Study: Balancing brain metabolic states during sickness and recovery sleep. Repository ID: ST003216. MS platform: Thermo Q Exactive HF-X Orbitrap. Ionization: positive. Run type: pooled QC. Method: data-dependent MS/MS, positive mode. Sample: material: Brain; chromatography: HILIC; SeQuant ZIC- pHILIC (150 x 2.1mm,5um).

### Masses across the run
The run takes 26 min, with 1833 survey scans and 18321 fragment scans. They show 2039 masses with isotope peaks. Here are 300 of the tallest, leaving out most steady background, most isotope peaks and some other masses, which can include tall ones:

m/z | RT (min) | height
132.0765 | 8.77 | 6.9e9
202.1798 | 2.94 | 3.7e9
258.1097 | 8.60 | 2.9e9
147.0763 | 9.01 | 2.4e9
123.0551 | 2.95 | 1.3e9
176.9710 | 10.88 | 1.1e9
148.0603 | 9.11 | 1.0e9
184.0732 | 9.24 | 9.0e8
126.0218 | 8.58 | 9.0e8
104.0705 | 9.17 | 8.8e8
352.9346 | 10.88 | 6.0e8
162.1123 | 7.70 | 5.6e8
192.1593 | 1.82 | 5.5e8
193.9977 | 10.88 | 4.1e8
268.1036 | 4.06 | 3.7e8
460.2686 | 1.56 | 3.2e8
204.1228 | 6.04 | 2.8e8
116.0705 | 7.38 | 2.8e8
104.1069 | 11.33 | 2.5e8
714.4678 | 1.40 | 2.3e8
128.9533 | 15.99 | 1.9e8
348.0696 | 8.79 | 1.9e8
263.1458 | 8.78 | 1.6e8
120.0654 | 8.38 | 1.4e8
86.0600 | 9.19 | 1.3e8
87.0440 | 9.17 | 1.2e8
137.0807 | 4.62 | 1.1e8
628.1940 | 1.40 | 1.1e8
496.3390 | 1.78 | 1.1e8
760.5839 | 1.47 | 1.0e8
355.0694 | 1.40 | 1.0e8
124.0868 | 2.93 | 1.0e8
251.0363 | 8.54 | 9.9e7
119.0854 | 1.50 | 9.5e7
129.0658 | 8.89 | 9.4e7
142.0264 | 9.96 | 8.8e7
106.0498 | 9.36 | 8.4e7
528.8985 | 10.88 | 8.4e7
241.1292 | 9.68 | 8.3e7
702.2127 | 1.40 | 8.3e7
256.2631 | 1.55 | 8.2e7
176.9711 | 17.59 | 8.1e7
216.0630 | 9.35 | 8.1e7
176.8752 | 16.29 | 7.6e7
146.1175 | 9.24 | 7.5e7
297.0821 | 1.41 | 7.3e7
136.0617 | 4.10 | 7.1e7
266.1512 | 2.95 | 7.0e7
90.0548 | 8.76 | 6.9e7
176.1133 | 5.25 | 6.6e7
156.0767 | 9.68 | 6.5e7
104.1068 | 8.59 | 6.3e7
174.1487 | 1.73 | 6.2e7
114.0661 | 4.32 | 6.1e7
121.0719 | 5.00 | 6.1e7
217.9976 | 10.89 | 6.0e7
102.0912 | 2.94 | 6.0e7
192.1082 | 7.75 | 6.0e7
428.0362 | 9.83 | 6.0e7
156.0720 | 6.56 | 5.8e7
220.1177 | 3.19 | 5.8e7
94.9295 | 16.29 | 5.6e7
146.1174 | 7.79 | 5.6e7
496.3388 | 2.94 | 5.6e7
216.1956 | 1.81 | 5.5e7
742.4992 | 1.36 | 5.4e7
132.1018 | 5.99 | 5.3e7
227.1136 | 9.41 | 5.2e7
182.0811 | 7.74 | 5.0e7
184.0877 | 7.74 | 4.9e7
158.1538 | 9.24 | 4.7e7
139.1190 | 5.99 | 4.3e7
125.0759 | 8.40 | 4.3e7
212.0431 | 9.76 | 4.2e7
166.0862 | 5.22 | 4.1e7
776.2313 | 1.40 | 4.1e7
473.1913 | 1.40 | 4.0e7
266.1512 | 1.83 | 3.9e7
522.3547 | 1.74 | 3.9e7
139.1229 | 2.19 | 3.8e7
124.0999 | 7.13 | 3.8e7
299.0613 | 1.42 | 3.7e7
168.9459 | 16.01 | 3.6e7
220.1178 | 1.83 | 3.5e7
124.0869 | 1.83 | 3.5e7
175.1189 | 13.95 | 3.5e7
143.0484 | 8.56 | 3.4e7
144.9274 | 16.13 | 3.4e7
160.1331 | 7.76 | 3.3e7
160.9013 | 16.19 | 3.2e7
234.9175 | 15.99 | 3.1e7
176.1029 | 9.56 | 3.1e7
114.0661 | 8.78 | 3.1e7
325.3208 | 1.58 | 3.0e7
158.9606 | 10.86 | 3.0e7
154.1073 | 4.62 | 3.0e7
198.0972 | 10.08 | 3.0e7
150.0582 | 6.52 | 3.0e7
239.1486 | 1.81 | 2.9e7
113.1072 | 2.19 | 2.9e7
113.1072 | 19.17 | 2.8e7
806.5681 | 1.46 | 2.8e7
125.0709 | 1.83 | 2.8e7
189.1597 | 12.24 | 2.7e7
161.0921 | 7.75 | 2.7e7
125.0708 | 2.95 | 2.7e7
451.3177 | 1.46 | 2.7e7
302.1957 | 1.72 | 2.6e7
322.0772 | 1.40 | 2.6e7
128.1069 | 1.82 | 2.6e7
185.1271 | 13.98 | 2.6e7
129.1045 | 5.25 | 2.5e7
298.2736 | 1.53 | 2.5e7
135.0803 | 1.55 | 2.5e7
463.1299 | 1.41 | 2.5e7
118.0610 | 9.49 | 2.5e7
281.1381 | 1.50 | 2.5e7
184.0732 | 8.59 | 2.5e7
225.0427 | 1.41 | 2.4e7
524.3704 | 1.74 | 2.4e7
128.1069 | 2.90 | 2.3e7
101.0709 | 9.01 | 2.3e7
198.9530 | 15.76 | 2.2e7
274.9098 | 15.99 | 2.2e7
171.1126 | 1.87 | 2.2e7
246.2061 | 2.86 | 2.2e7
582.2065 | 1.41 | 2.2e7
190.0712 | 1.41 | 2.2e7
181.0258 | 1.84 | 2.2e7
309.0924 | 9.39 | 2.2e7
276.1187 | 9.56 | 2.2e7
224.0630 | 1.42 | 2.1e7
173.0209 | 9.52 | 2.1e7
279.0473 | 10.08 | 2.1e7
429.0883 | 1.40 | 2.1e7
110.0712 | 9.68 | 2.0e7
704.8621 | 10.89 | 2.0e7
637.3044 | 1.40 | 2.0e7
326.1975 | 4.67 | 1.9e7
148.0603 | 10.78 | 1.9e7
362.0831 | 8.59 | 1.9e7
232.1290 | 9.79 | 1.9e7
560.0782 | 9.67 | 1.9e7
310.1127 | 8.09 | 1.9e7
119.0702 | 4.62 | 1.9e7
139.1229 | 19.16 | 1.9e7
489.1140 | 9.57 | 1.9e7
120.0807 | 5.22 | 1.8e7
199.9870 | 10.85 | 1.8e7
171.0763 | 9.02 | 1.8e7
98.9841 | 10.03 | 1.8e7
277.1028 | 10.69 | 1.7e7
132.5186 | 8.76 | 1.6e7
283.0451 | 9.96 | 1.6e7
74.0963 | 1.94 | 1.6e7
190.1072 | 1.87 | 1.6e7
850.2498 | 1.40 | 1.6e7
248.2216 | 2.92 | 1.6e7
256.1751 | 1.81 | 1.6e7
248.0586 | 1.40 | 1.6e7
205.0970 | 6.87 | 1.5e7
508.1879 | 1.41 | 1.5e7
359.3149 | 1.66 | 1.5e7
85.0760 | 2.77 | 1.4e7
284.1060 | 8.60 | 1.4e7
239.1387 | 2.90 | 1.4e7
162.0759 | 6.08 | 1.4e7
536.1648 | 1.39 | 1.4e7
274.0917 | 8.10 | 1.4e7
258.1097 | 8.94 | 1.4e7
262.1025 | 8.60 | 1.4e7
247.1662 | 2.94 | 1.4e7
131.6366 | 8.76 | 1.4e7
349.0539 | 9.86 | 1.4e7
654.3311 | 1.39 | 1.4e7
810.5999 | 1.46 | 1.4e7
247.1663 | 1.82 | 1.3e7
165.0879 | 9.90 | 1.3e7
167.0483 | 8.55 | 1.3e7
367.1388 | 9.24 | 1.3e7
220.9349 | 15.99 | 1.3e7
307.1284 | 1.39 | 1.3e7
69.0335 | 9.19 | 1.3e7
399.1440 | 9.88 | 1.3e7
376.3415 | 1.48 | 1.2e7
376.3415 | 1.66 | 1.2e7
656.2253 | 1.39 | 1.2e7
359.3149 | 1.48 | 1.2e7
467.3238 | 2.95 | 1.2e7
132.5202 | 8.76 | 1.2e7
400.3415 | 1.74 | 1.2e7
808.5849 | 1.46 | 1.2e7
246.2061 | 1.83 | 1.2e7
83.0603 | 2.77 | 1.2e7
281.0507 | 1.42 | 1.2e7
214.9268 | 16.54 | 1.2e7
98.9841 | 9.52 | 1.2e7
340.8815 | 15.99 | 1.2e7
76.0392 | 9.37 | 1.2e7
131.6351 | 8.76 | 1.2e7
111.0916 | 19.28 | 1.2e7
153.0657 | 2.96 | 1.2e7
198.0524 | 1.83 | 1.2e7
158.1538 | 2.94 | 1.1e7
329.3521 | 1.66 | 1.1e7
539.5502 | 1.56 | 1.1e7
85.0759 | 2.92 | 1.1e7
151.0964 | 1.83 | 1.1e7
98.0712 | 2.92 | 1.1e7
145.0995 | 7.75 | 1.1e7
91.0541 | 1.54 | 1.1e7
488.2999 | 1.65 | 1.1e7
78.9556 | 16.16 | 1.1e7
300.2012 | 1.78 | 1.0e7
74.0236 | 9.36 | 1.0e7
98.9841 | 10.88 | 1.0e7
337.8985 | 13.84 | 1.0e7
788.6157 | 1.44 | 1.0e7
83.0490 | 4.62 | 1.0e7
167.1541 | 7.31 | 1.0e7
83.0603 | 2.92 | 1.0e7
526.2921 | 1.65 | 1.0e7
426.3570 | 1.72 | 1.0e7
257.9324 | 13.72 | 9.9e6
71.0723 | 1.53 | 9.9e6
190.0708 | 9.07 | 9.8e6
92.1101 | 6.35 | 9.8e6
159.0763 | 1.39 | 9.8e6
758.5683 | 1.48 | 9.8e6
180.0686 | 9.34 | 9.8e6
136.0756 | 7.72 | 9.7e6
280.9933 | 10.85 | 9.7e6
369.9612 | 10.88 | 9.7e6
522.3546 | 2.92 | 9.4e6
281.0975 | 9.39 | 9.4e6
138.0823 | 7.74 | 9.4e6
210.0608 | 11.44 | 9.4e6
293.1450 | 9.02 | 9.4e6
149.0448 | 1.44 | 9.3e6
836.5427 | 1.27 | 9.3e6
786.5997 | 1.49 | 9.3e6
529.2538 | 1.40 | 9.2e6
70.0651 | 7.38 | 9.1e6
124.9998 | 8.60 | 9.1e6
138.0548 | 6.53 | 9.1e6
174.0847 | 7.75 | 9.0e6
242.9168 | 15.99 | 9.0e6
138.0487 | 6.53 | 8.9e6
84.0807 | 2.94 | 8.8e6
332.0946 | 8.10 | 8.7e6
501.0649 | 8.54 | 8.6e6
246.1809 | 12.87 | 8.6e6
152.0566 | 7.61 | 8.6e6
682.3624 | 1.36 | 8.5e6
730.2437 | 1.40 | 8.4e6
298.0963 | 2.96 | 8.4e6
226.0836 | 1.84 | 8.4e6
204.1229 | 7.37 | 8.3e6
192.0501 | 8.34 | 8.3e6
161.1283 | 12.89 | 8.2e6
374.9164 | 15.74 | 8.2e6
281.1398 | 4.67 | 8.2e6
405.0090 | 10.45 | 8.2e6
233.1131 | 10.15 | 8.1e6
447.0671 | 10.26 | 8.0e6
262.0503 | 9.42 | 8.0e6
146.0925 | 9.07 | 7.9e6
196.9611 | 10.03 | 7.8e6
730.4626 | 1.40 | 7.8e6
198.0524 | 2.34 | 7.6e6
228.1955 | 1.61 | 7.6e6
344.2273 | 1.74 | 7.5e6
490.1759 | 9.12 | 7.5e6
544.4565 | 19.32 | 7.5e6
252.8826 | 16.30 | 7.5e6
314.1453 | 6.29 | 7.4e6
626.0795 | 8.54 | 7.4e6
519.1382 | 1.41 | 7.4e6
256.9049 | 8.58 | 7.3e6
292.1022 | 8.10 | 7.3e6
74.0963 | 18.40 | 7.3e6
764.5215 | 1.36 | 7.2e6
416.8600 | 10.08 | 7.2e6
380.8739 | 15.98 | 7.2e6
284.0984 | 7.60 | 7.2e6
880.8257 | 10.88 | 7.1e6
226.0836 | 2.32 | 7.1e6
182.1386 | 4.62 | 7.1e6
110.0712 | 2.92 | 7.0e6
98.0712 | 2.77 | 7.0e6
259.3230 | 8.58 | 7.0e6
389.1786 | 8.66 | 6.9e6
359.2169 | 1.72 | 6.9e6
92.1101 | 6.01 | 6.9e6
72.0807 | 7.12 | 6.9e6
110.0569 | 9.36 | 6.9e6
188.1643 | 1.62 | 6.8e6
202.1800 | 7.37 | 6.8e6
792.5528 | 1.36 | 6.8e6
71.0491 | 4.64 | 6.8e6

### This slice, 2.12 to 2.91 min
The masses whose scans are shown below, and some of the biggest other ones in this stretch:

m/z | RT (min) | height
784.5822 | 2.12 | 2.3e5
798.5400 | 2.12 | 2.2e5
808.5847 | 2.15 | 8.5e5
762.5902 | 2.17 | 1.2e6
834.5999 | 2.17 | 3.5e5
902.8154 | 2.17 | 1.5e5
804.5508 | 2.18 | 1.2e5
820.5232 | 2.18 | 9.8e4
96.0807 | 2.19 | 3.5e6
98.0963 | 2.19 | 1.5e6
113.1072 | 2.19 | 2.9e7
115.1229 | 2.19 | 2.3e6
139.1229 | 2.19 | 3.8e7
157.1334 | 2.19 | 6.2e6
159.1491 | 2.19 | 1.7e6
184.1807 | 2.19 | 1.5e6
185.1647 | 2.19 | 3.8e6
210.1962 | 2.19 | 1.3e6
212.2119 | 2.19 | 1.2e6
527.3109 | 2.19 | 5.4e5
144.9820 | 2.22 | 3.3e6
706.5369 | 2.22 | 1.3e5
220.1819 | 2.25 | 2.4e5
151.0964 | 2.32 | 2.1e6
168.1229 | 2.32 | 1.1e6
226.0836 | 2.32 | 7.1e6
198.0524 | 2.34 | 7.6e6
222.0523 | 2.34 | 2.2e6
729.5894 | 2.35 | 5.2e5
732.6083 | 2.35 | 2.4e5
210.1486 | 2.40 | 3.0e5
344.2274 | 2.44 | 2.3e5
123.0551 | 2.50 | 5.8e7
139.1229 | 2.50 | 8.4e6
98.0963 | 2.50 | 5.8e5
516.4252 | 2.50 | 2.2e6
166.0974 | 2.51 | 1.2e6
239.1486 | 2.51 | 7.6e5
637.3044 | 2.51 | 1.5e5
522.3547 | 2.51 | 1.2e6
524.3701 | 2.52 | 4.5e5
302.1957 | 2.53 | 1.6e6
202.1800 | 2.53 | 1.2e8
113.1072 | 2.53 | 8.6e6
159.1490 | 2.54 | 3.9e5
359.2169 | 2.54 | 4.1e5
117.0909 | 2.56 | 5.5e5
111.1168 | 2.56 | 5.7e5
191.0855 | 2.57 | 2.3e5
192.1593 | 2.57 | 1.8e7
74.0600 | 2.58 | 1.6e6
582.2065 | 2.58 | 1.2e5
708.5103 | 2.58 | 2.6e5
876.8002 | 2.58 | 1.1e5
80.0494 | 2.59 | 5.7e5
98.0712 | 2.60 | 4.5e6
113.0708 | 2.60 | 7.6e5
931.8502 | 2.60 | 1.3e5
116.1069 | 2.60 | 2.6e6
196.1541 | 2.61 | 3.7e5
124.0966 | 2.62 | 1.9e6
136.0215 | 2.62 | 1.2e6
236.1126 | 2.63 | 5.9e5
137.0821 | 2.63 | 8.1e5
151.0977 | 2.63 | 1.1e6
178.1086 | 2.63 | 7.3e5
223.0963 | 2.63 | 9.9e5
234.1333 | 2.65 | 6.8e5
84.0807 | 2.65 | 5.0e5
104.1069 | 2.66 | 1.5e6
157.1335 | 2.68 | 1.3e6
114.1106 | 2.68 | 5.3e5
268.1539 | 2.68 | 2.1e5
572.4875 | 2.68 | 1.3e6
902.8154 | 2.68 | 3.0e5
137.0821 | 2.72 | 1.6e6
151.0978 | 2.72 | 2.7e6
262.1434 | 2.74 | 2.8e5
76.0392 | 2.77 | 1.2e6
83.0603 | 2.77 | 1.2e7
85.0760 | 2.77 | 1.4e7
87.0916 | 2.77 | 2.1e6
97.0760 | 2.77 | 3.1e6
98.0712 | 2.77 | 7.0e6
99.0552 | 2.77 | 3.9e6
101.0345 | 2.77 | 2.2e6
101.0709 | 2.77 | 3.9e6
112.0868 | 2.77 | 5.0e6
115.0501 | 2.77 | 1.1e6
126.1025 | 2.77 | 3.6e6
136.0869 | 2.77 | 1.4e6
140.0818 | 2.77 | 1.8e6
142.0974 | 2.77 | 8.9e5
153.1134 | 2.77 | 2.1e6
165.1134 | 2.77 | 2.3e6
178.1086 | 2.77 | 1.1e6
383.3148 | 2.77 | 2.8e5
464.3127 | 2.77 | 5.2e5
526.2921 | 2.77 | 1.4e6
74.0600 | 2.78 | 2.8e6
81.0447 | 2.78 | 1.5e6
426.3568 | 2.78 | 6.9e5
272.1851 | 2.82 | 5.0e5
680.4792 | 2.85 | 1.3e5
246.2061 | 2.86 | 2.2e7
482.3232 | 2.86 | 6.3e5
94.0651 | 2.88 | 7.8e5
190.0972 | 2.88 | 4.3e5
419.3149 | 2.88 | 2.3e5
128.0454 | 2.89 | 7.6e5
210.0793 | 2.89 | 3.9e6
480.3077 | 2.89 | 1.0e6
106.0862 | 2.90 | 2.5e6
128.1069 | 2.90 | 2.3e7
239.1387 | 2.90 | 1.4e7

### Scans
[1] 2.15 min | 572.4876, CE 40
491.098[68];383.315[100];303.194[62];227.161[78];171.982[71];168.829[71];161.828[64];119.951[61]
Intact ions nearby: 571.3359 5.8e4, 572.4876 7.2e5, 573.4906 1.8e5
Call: [M+NH4]+ of TG 30:0, C33H62O6 (rule-based lipid annotation).
Peak formulas, by exact mass: 383.315 C23H43O4+

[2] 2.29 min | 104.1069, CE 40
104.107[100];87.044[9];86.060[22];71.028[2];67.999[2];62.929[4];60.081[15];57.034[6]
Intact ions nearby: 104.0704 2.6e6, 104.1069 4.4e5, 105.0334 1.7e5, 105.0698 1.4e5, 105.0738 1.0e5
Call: Ion formula C5H14NO+; adduct and structure open. The spectrum may be mixed.

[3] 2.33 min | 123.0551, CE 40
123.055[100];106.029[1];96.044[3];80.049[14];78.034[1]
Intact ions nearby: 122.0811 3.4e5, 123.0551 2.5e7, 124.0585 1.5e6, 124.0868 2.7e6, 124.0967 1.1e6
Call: Likely Nicotinamide, NC(=O)c1cccnc1 (C6H6N2O, [M+H]+). Confidence 0.71. Class: Pyridines and derivatives.
Peak formulas, by exact mass: 123.055 C6H7N2O+ (precursor); 106.029 C6H4NO+; 96.044 C5H6NO+; 80.049 C5H6N+; 78.034 C5H4N+
Possible structures for C6H6N2O [M+H]+ (probability): Nicotinamide, NC(=O)c1cccnc1 0.71; something else 0.29

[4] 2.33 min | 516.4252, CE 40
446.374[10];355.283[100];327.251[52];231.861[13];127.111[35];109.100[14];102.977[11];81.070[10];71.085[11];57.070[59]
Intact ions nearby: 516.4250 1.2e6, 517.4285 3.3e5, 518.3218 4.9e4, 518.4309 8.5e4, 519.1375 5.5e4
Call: C29H58NO6+; most likely C29H54O6 as [M+NH4]+. No structure assigned. Confidence 0.97. Class: Glycerolipids.
Peak formulas, by exact mass: 355.283 C21H39O4+; 127.111 C8H15O+; 109.100 C8H13+; 81.070 C6H9+; 71.085 C5H11+; 57.070 C4H9+

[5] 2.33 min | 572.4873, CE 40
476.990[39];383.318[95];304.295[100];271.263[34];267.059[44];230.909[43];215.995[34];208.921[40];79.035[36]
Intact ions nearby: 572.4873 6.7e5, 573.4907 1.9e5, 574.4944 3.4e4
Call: [M+NH4]+ of TG 30:0, C33H62O6 (rule-based lipid annotation).
Peak formulas, by exact mass: 271.263 C17H35O2+

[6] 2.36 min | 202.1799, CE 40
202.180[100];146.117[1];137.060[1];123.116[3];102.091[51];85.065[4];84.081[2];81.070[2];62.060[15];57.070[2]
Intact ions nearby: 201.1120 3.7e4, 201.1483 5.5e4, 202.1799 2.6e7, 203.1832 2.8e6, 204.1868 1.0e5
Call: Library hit: 4-Hydroxy-1-(2-hydroxyethyl)-2,2,6,6-tetramethylpiperidine; C11H23NO2; [M+H]+; CC1(C)CC(O)CC(C)(C)N1CCO.
Peak formulas, by exact mass: 202.180 C11H24NO2+ (precursor); 146.117 C7H16NO2+; 123.116 C9H15+; 102.091 C5H12NO+; 85.065 C5H9O+; 84.081 C5H10N+ tetrahydropyridinium (piperidine type); 81.070 C6H9+; 62.060 C2H8NO+

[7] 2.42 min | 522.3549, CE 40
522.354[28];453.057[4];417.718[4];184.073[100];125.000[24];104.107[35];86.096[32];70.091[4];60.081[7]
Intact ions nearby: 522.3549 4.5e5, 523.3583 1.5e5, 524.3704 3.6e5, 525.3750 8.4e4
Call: Fragments are those of a lysophosphatidylcholine. Mass fits LPC 18:1, C26H52NO7P, as [M+H]+.
Peak formulas, by exact mass: 522.354 C26H53NO7P+ (precursor); 184.073 C5H15NO4P+; 125.000 C2H6O4P+; 104.107 C5H14NO+; 86.096 C5H12N+; 60.081 C3H10N+

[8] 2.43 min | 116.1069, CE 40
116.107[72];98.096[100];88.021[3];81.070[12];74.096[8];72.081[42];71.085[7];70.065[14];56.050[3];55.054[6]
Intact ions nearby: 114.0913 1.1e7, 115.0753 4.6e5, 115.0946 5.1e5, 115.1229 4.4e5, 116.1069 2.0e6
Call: Ion formula C6H14NO+; adduct and structure open. May be an in-source fragment. Confidence 1.00.
Peak formulas, by exact mass: 116.107 C6H14NO+ (precursor); 98.096 C6H12N+; 81.070 C6H9+; 74.096 C4H12N+; 72.081 C4H10N+; 71.085 C5H11+; 70.065 C4H8N+; 55.054 C4H7+

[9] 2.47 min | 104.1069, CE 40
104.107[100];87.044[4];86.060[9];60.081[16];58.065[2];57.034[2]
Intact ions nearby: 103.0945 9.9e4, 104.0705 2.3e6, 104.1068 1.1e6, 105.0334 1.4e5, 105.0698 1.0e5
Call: Ion formula C5H14NO+; adduct and structure open. Confidence 1.00. Class: Organonitrogen compounds. May be an in-source fragment.
Peak formulas, by exact mass: 104.107 C5H14NO+ (precursor); 60.081 C3H10N+; 58.065 C3H8N+; 57.034 C3H5O+

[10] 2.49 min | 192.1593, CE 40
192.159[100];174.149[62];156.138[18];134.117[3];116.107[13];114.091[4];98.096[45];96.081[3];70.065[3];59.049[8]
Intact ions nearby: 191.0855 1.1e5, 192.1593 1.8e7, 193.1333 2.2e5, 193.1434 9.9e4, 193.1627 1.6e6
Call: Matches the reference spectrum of Triisopropanolamine. Formula C9H21NO3, ion [M+H]+, structure CC(O)CN(CC(C)O)CC(C)O.
Peak formulas, by exact mass: 192.159 C9H22NO3+ (precursor); 174.149 C9H20NO2+; 156.138 C9H18NO+; 116.107 C6H14NO+; 114.091 C6H12NO+; 98.096 C6H12N+; 96.081 C6H10N+; 59.049 C3H7O+

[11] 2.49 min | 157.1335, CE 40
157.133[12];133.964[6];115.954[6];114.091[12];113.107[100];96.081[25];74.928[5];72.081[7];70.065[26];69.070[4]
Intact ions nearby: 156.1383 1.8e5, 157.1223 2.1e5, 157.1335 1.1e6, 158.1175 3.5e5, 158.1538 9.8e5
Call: Ion formula C8H17N2O+; adduct and structure open. Confidence 0.95.
Peak formulas, by exact mass: 157.133 C8H17N2O+ (precursor); 114.091 C6H12NO+; 113.107 C6H13N2+; 96.081 C6H10N+; 72.081 C4H10N+; 70.065 C4H8N+; 69.070 C5H9+

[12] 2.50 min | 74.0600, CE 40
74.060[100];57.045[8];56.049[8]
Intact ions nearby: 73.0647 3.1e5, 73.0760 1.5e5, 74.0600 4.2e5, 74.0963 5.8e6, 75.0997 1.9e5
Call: C3H8NO+; most likely C3H7NO as [M+H]+. No structure assigned. Confidence 0.98. The spectrum may be mixed.
Peak formulas, by exact mass: 74.060 C3H8NO+ (precursor); 56.049 C3H6N+
Possible structures for C3H7NO [M+H]+ (probability): N-Methylacetamide, CNC(C)=O 0.18; Dimethylformamide, CN(C)C=O 0.08; Oxazolidine, C1COCN1 0.05; Acetone oxime, CC(C)=NO 0.05; Propanamide, CCC(N)=O 0.04; something else 0.60

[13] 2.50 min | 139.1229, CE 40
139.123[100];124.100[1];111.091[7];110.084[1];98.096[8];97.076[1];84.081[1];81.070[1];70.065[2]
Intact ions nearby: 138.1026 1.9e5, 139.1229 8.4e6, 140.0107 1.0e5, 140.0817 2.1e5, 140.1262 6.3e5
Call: Ion formula C8H15N2+; adduct and structure open. Confidence 0.99.
Peak formulas, by exact mass: 139.123 C8H15N2+ (precursor); 111.091 C6H11N2+; 98.096 C6H12N+; 97.076 C5H9N2+; 84.081 C5H10N+; 81.070 C6H9+; 70.065 C4H8N+

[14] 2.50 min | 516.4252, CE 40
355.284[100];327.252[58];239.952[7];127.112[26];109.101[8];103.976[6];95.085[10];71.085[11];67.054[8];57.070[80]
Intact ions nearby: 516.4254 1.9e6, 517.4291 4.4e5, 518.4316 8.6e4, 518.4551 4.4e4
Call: Ion formula C29H58NO6+; adduct and structure open. Confidence 1.00.
Peak formulas, by exact mass: 355.284 C21H39O4+; 327.252 C19H35O4+; 127.112 C8H15O+; 109.101 C8H13+; 95.085 C7H11+; 71.085 C5H11+; 67.054 C5H7+; 57.070 C4H9+

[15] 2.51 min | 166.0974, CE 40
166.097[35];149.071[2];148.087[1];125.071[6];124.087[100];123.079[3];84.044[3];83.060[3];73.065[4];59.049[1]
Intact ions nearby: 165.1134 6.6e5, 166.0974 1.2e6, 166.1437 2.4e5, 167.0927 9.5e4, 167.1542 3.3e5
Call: Ion formula C8H12N3O+; adduct and structure open. Confidence 1.00.
Peak formulas, by exact mass: 166.097 C8H12N3O+ (precursor); 125.071 C6H9N2O+; 124.087 C6H10N3+

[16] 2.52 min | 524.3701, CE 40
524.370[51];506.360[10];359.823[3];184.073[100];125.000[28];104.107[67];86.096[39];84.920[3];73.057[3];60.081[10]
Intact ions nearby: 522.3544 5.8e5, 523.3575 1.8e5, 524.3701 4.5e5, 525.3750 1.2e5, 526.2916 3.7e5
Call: [M+H]+ of LPC 18:0, C26H54NO7P (rule-based lipid annotation).
Peak formulas, by exact mass: 524.370 C26H55NO7P+ (precursor); 506.360 C26H53NO6P+; 184.073 C5H15NO4P+; 125.000 C2H6O4P+; 104.107 C5H14NO+; 86.096 C5H12N+; 60.081 C3H10N+

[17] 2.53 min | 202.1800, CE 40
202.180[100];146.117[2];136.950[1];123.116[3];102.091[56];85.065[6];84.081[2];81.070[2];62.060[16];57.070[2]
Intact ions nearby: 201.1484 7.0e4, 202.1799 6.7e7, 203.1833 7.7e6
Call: 4-Hydroxy-1-(2-hydroxyethyl)-2,2,6,6-tetramethylpiperidine, C11H23NO2, [M+H]+, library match (level 2). SMILES N1(CCO)C(C)(C)CC(O)CC1(C)C.
Peak formulas, by exact mass: 202.180 C11H24NO2+ (precursor); 146.117 C7H16NO2+; 123.116 C9H15+; 102.091 C5H12NO+; 85.065 C5H9O+; 84.081 C5H10N+ tetrahydropyridinium (piperidine type); 81.070 C6H9+; 62.060 C2H8NO+

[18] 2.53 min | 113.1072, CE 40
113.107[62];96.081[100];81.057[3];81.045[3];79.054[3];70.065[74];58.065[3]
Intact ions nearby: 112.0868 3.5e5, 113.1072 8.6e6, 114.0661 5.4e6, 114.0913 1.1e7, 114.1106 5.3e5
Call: Ion formula C6H13N2+; adduct and structure open. Confidence 1.00.
Peak formulas, by exact mass: 113.107 C6H13N2+ (precursor); 96.081 C6H10N+; 70.065 C4H8N+

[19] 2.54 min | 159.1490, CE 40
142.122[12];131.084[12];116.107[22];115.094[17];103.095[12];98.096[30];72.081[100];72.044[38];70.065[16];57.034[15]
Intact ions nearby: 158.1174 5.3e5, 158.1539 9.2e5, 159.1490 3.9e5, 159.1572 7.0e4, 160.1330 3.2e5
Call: C8H19N2O+; most likely C8H18N2O as [M+H]+. No structure assigned. Confidence 0.84. The spectrum may be mixed.
Peak formulas, by exact mass: 142.122 C8H16NO+; 116.107 C6H14NO+; 98.096 C6H12N+; 72.081 C4H10N+; 72.044 C3H6NO+; 70.065 C4H8N+; 57.034 C3H5O+

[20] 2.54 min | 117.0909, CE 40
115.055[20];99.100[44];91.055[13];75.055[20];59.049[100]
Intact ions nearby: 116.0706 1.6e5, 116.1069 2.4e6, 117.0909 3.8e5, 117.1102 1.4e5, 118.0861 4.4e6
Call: Ion formula C6H13O2+; adduct and structure open. Confidence 1.00.
Peak formulas, by exact mass: 59.049 C3H7O+

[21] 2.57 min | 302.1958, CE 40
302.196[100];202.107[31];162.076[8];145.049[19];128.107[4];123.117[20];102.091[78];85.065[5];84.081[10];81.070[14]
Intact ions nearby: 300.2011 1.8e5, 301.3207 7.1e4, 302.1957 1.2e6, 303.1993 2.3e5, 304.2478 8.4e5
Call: Tentatively CC1(C)CC(OC(=O)CCC(=O)O)CC(C)(C)N1CCO or a related isomer (C15H27NO5, [M+H]+). Confidence 0.50.
Peak formulas, by exact mass: 302.196 C15H28NO5+ (precursor); 202.107 C9H16NO4+; 162.076 C6H12NO4+; 145.049 C6H9O4+; 128.107 C7H14NO+; 123.117 C9H15+; 102.091 C5H12NO+; 85.065 C5H9O+; 84.081 C5H10N+; 81.070 C6H9+

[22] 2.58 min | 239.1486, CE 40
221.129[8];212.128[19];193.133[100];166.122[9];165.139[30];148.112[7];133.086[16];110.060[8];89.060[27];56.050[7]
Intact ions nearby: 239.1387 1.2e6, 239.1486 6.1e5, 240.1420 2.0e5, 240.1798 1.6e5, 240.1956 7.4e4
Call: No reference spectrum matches. Formula: undetermined. Low-mass fragments fit 166.122 C10H16NO+, 165.139 C10H17N2+, 133.086 C6H13O3+, 110.060 C6H8NO+, 89.060 C4H9O2+, 56.050 C3H6N+. The spectrum may be mixed.

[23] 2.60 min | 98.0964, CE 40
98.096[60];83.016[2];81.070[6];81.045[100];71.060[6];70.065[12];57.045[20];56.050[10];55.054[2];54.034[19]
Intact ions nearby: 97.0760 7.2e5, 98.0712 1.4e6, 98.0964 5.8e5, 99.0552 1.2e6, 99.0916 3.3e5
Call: C6H12N+; most likely C6H11N as [M+H]+. No structure assigned. The spectrum may be mixed.

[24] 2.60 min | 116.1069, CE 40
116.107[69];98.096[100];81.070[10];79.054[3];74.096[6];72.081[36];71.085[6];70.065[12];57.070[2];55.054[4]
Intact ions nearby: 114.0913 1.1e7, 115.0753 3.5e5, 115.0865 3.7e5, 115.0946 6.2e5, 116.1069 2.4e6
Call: Ion formula C6H14NO+; adduct and structure open. May be an in-source fragment. Confidence 1.00.
Peak formulas, by exact mass: 116.107 C6H14NO+ (precursor); 98.096 C6H12N+; 81.070 C6H9+; 74.096 C4H12N+; 72.081 C4H10N+; 71.085 C5H11+; 70.065 C4H8N+

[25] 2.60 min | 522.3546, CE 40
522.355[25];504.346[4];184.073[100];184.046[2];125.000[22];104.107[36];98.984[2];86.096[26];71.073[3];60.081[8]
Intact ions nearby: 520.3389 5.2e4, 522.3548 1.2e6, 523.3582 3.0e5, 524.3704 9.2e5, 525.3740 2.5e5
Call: [M+H]+ of LPC 18:1, C26H52NO7P (rule-based lipid annotation).
Peak formulas, by exact mass: 522.355 C26H53NO7P+ (precursor); 504.346 C26H51NO6P+; 184.073 C5H15NO4P+; 125.000 C2H6O4P+; 104.107 C5H14NO+; 86.096 C5H12N+; 60.081 C3H10N+

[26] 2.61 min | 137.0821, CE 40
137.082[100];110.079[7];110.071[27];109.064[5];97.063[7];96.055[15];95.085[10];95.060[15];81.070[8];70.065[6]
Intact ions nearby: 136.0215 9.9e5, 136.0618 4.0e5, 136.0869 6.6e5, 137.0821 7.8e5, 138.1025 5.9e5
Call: Ion formula C6H9N4+; adduct and structure open. Confidence 1.00.
Peak formulas, by exact mass: 137.082 C6H9N4+ (precursor); 110.071 C5H8N3+; 109.064 C5H7N3+•; 96.055 C4H6N3+; 95.060 C5H7N2+; 70.065 C4H8N+

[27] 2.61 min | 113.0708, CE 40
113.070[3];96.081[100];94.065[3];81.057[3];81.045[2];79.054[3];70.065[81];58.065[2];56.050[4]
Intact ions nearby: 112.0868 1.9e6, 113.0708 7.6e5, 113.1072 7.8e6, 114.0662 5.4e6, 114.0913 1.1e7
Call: C5H9N2O+; most likely C5H8N2O as [M+H]+. No structure assigned. The spectrum may be mixed.

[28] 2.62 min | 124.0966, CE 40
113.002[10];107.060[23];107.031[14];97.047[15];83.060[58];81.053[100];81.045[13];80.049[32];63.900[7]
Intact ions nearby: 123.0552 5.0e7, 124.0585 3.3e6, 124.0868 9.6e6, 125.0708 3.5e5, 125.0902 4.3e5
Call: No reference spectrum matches. Formula: undetermined. The spectrum may be mixed.

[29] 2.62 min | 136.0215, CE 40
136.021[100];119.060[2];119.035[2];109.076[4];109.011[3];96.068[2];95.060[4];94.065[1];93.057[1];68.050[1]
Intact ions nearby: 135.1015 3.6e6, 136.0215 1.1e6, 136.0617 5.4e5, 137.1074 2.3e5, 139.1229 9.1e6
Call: Tentative composition C7H6NS+.

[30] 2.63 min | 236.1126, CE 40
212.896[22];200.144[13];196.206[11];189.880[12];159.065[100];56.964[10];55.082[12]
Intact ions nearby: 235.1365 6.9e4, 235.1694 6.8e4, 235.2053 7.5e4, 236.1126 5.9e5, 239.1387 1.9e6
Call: Likely triacetin, CC(=O)OCC(COC(C)=O)OC(C)=O (C9H14O6, [M+NH4]+). This scan alone may not settle the call. Confidence 0.81.
Peak formulas, by exact mass: 159.065 C7H11O4+
Possible structures for C9H14O6 [M+NH4]+ (probability): triacetin, CC(=O)OCC(COC(C)=O)OC(C)=O 0.81; something else 0.19

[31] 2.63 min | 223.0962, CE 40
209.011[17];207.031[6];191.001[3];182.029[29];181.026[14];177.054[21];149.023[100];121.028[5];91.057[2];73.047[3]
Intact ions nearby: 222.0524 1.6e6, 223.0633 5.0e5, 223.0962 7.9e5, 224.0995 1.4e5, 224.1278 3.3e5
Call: Likely Diethyl phthalate, CCOC(=O)c1ccccc1C(=O)OCC (C12H14O4, [M+H]+). Confidence 0.81. Class: Benzene and substituted derivatives.
Peak formulas, by exact mass: 177.054 C10H9O3+; 149.023 C8H5O3+; 121.028 C7H5O2+
Possible structures for C12H14O4 [M+H]+ (probability): Diethyl phthalate, CCOC(=O)c1ccccc1C(=O)OCC 0.81; 3,3-diethoxy-2-benzofuran-1-one, CCOC1(OCC)OC(=O)c2ccccc21 0.06; something else 0.13

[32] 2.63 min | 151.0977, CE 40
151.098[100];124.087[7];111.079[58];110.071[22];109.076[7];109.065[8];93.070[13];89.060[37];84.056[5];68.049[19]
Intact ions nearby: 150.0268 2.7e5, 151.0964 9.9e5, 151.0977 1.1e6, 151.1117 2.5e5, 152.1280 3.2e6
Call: Ion formula C7H11N4+; adduct and structure open. This scan alone may not settle the call. Confidence 0.97. The spectrum may be mixed.
Peak formulas, by exact mass: 151.098 C7H11N4+ (precursor); 124.087 C6H10N3+; 110.071 C5H8N3+; 109.076 C6H9N2+; 84.056 C3H6N3+; 68.049 C4H6N+

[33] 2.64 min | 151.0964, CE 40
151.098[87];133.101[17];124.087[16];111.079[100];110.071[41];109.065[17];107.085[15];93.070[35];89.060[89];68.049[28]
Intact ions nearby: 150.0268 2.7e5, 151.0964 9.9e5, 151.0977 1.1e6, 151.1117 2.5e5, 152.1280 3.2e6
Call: Ion formula C6H15O4+; adduct and structure open. This scan alone may not settle the call. Some main peaks are unassigned, so the spectrum may be mixed. The spectrum may be mixed.

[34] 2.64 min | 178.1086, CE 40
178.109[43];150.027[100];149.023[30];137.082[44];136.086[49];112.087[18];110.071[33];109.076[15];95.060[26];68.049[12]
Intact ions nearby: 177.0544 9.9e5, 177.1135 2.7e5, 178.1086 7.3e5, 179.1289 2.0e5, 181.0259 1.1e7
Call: Ion formula C8H12N5+; adduct and structure open. Another ion of the same compound would help confirm this. Confidence 0.98.
Peak formulas, by exact mass: 178.109 C8H12N5+ (precursor); 137.082 C6H9N4+; 136.086 C7H10N3+; 112.087 C5H10N3+; 110.071 C5H8N3+; 109.076 C6H9N2+; 95.060 C5H7N2+; 68.049 C4H6N+

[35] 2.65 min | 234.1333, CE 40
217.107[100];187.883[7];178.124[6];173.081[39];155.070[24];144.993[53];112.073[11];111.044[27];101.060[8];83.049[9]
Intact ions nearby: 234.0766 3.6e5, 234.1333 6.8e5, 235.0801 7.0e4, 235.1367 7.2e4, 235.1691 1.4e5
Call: Likely Lactone G (AA-DEG), O=C1CCCCC(=O)OCCOCCO1 or a close isomer (C10H16O5, [M+NH4]+). Confidence 0.79.
Peak formulas, by exact mass: 217.107 C10H17O5+; 173.081 C8H13O4+; 155.070 C8H11O3+; 111.044 C6H7O2+; 101.060 C5H9O2+; 83.049 C5H7O+
Possible structures for C10H16O5 [M+NH4]+ (probability): Lactone G (AA-DEG), O=C1CCCCC(=O)OCCOCCO1 0.41; something else 0.59

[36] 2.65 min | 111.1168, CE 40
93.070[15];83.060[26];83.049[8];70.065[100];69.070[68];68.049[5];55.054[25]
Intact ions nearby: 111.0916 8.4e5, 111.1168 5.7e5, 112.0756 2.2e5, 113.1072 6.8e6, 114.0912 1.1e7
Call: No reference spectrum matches. Formula: undetermined. Neutral losses: C3H6 to 69.070. Low-mass fragments fit 69.070 C5H9+, 55.054 C4H7+. The spectrum may be mixed.

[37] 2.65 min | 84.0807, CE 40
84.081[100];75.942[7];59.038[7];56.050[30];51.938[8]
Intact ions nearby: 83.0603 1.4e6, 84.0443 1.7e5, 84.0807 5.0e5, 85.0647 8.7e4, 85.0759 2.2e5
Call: C5H10N+; most likely C5H9N as [M+H]+. No structure assigned. Confidence 0.78.
Peak formulas, by exact mass: 84.081 C5H10N+ (precursor); 56.050 C3H6N+
Possible structures for C5H9N [M+H]+ (probability): Pentanenitrile, CCCCC#N 0.34; 2-Methylbutyronitrile, CCC(C)C#N 0.06; 1-methyl-1-azaspiro[2.2]pentane, CN1CC12CC2 0.04; something else 0.56

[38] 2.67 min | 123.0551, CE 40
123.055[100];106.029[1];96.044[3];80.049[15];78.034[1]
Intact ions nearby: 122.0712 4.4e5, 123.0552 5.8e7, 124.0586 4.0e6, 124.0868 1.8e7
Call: Likely Nicotinamide, NC(=O)c1cccnc1 (C6H6N2O, [M+H]+). Confidence 0.71.
Peak formulas, by exact mass: 123.055 C6H7N2O+ (precursor); 106.029 C6H4NO+; 96.044 C5H6NO+; 80.049 C5H6N+; 78.034 C5H4N+
Possible structures for C6H6N2O [M+H]+ (probability): Nicotinamide, NC(=O)c1cccnc1 0.71; something else 0.29

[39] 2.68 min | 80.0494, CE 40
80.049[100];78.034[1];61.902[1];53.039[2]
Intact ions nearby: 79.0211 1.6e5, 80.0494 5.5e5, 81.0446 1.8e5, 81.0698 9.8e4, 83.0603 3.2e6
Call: Ion formula C5H6N+; adduct and structure open. May be an in-source fragment.

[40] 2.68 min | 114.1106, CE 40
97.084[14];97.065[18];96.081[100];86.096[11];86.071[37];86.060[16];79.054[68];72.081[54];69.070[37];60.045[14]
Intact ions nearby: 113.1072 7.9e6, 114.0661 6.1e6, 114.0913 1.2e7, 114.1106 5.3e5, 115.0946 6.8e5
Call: C6H13N2+; most likely C6H12N2 as [M+H]+. No structure assigned. What was isolated is the M+1 isotope of that ion. Confidence 0.89. The spectrum may be mixed.

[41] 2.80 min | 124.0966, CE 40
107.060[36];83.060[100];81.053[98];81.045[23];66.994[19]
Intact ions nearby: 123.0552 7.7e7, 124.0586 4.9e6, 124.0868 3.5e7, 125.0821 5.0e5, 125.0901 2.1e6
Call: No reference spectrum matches. Formula: undetermined. The spectrum may be mixed.

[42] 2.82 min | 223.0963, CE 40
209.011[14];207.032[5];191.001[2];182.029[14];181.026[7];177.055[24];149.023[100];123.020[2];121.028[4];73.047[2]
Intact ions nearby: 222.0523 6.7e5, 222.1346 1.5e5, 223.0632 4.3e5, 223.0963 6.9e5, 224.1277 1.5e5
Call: Likely Diethyl phthalate, CCOC(=O)c1ccccc1C(=O)OCC (C12H14O4, [M+H]+). Confidence 0.81. Class: Benzene and substituted derivatives.
Peak formulas, by exact mass: 177.055 C10H9O3+; 149.023 C8H5O3+; 121.028 C7H5O2+
Possible structures for C12H14O4 [M+H]+ (probability): Diethyl phthalate, CCOC(=O)c1ccccc1C(=O)OCC 0.81; 3,3-diethoxy-2-benzofuran-1-one, CCOC1(OCC)OC(=O)c2ccccc21 0.06; something else 0.13

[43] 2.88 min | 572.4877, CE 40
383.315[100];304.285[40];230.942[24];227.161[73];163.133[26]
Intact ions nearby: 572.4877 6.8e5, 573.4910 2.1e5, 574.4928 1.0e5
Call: Ion formula C33H66NO6+; adduct and structure open. Confidence 0.92.
Peak formulas, by exact mass: 383.315 C23H43O4+; 304.285 C17H38NO3+; 163.133 C8H19O3+

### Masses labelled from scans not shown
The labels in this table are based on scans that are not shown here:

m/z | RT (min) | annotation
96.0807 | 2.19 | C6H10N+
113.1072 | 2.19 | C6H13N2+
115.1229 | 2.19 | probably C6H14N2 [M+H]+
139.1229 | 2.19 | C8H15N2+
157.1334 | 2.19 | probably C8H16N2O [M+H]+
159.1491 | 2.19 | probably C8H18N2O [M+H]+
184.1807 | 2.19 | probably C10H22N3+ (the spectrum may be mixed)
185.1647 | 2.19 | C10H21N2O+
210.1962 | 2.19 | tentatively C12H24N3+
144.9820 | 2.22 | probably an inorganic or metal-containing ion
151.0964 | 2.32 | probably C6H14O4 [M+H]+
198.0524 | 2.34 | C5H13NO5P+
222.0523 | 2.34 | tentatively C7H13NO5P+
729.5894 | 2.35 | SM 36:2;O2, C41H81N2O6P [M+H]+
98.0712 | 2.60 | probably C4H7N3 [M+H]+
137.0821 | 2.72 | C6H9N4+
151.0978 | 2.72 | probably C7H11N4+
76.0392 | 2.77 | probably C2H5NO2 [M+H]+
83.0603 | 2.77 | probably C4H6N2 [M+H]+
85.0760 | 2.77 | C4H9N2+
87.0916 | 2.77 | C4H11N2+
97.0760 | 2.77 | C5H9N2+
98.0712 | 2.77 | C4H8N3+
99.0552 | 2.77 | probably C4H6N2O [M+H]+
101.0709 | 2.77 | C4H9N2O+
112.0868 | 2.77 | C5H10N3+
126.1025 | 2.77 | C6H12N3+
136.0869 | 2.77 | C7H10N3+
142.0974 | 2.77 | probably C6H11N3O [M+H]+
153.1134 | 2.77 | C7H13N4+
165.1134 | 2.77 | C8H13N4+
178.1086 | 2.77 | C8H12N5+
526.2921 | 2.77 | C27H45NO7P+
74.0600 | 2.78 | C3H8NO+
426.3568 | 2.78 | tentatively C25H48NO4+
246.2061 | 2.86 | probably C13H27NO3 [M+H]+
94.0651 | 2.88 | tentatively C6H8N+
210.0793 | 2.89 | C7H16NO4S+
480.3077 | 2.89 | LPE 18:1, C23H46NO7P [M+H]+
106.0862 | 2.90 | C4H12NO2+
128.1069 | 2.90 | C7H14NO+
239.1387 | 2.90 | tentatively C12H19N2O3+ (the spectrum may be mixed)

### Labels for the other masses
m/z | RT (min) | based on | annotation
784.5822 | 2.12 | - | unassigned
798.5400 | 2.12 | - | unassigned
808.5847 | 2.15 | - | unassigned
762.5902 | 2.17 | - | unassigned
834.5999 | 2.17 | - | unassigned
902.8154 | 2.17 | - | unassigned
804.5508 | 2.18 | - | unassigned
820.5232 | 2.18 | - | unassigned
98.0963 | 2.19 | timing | probably [M+H-NH3]+ of the molecule that gives 115.1229 (C6H14N2)
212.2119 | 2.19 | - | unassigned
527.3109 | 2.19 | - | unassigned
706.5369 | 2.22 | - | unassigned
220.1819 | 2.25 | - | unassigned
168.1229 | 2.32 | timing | probably [M+NH4]+ of the molecule that gives 151.0964 (C6H14O4)
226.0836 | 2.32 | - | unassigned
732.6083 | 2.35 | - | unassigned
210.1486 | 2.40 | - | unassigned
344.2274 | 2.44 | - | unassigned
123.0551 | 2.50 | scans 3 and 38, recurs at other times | likely Nicotinamide, C6H6N2O [M+H]+ (perhaps background, or a peak's tail)
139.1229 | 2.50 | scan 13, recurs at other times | C8H15N2+ (perhaps background, or a peak's tail)
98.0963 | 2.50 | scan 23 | probably C6H11N [M+H]+ (the spectrum may be mixed)
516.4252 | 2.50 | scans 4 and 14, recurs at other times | probably C29H54O6 [M+NH4]+ (perhaps background, or a peak's tail)
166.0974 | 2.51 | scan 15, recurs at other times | C8H12N3O+ (perhaps background, or a peak's tail)
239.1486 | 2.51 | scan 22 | unassigned
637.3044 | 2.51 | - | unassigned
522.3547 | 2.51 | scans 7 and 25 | LPC 18:1, C26H52NO7P [M+H]+
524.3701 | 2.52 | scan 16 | LPC 18:0, C26H54NO7P [M+H]+
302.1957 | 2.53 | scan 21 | tentatively CC1(C)CC(OC(=O)CCC(=O)O)CC(C)(C)N1CCO or an isomer, C15H27NO5 [M+H]+, usually a lab contaminant
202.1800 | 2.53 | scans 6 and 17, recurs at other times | putatively 4-Hydroxy-1-(2-hydroxyethyl)-2,2,6,6-tetramethylpiperidine, C11H23NO2 [M+H]+, usually a lab contaminant (perhaps background, or a peak's tail)
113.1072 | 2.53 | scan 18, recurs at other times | C6H13N2+ (perhaps background, or a peak's tail)
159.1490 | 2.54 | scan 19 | probably C8H18N2O [M+H]+ (the spectrum may be mixed)
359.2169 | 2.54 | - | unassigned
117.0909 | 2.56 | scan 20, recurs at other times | C6H13O2+ (perhaps background, or a peak's tail)
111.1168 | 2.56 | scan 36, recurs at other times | unassigned (perhaps background, or a peak's tail)
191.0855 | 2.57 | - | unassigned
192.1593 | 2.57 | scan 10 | putatively Triisopropanolamine, C9H21NO3 [M+H]+, usually a lab contaminant
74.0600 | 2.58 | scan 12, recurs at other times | probably C3H7NO [M+H]+ (the spectrum may be mixed) (perhaps background, or a peak's tail)
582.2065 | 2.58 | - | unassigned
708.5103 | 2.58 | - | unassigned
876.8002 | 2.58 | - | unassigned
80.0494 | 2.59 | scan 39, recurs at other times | probably C5H6N+ (perhaps background, or a peak's tail)
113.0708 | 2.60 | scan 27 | probably C5H8N2O [M+H]+ (the spectrum may be mixed)
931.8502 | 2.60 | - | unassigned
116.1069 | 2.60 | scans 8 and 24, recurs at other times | C6H14NO+ (perhaps background, or a peak's tail)
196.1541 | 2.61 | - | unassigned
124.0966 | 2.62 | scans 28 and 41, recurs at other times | unassigned (perhaps background, or a peak's tail)
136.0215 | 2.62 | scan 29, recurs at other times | tentatively C7H6NS+ (perhaps background, or a peak's tail)
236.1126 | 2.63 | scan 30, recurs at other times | likely triacetin, C9H14O6 [M+NH4]+ (perhaps background, or a peak's tail)
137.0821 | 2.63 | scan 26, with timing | C6H9N4+, probably an in-source fragment of the molecule that gives 178.1086 (C8H12N5+)
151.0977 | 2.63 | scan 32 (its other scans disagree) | probably C7H11N4+ (the spectrum may be mixed)
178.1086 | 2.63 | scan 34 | probably C8H12N5+
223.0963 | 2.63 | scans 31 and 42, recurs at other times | likely Diethyl phthalate, C12H14O4 [M+H]+, usually a lab contaminant (perhaps background, or a peak's tail)
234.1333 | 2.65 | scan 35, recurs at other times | likely Lactone G (AA-DEG) or an isomer, C10H16O5 [M+NH4]+, usually a lab contaminant (perhaps background, or a peak's tail)
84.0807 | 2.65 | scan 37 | probably C5H9N [M+H]+
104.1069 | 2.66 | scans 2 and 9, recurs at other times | probably C5H14NO+ (the spectrum may be mixed) (perhaps background, or a peak's tail)
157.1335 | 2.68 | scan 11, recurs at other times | C8H17N2O+ (perhaps background, or a peak's tail)
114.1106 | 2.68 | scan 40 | perhaps an isotope peak of C6H13N2+
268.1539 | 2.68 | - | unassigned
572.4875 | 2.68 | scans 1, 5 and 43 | TG 30:0, C33H62O6 [M+NH4]+
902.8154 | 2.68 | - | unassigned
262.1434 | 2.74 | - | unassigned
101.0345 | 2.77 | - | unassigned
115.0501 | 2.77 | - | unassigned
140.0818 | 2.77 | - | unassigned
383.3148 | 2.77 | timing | probably an in-source fragment of the molecule that gives 572.4875 (TG 30:0)
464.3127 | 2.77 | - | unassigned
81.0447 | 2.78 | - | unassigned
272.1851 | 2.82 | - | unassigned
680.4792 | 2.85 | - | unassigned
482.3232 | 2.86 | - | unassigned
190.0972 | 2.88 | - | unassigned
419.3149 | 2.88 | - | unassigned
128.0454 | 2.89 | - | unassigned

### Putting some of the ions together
- At 2.19 min, 2 masses probably come from one molecule, C6H14N2: 115.1229 [M+H]+ and 98.0963 [M+H-NH3]+.
- At 2.32 min, 2 masses probably come from one molecule, C6H14O4: 151.0964 [M+H]+ and 168.1229 [M+NH4]+.
- At 2.68 min, 2 masses probably come from one molecule, TG 30:0 (C33H62O6): 572.4875 [M+NH4]+ and 383.3148 fragment.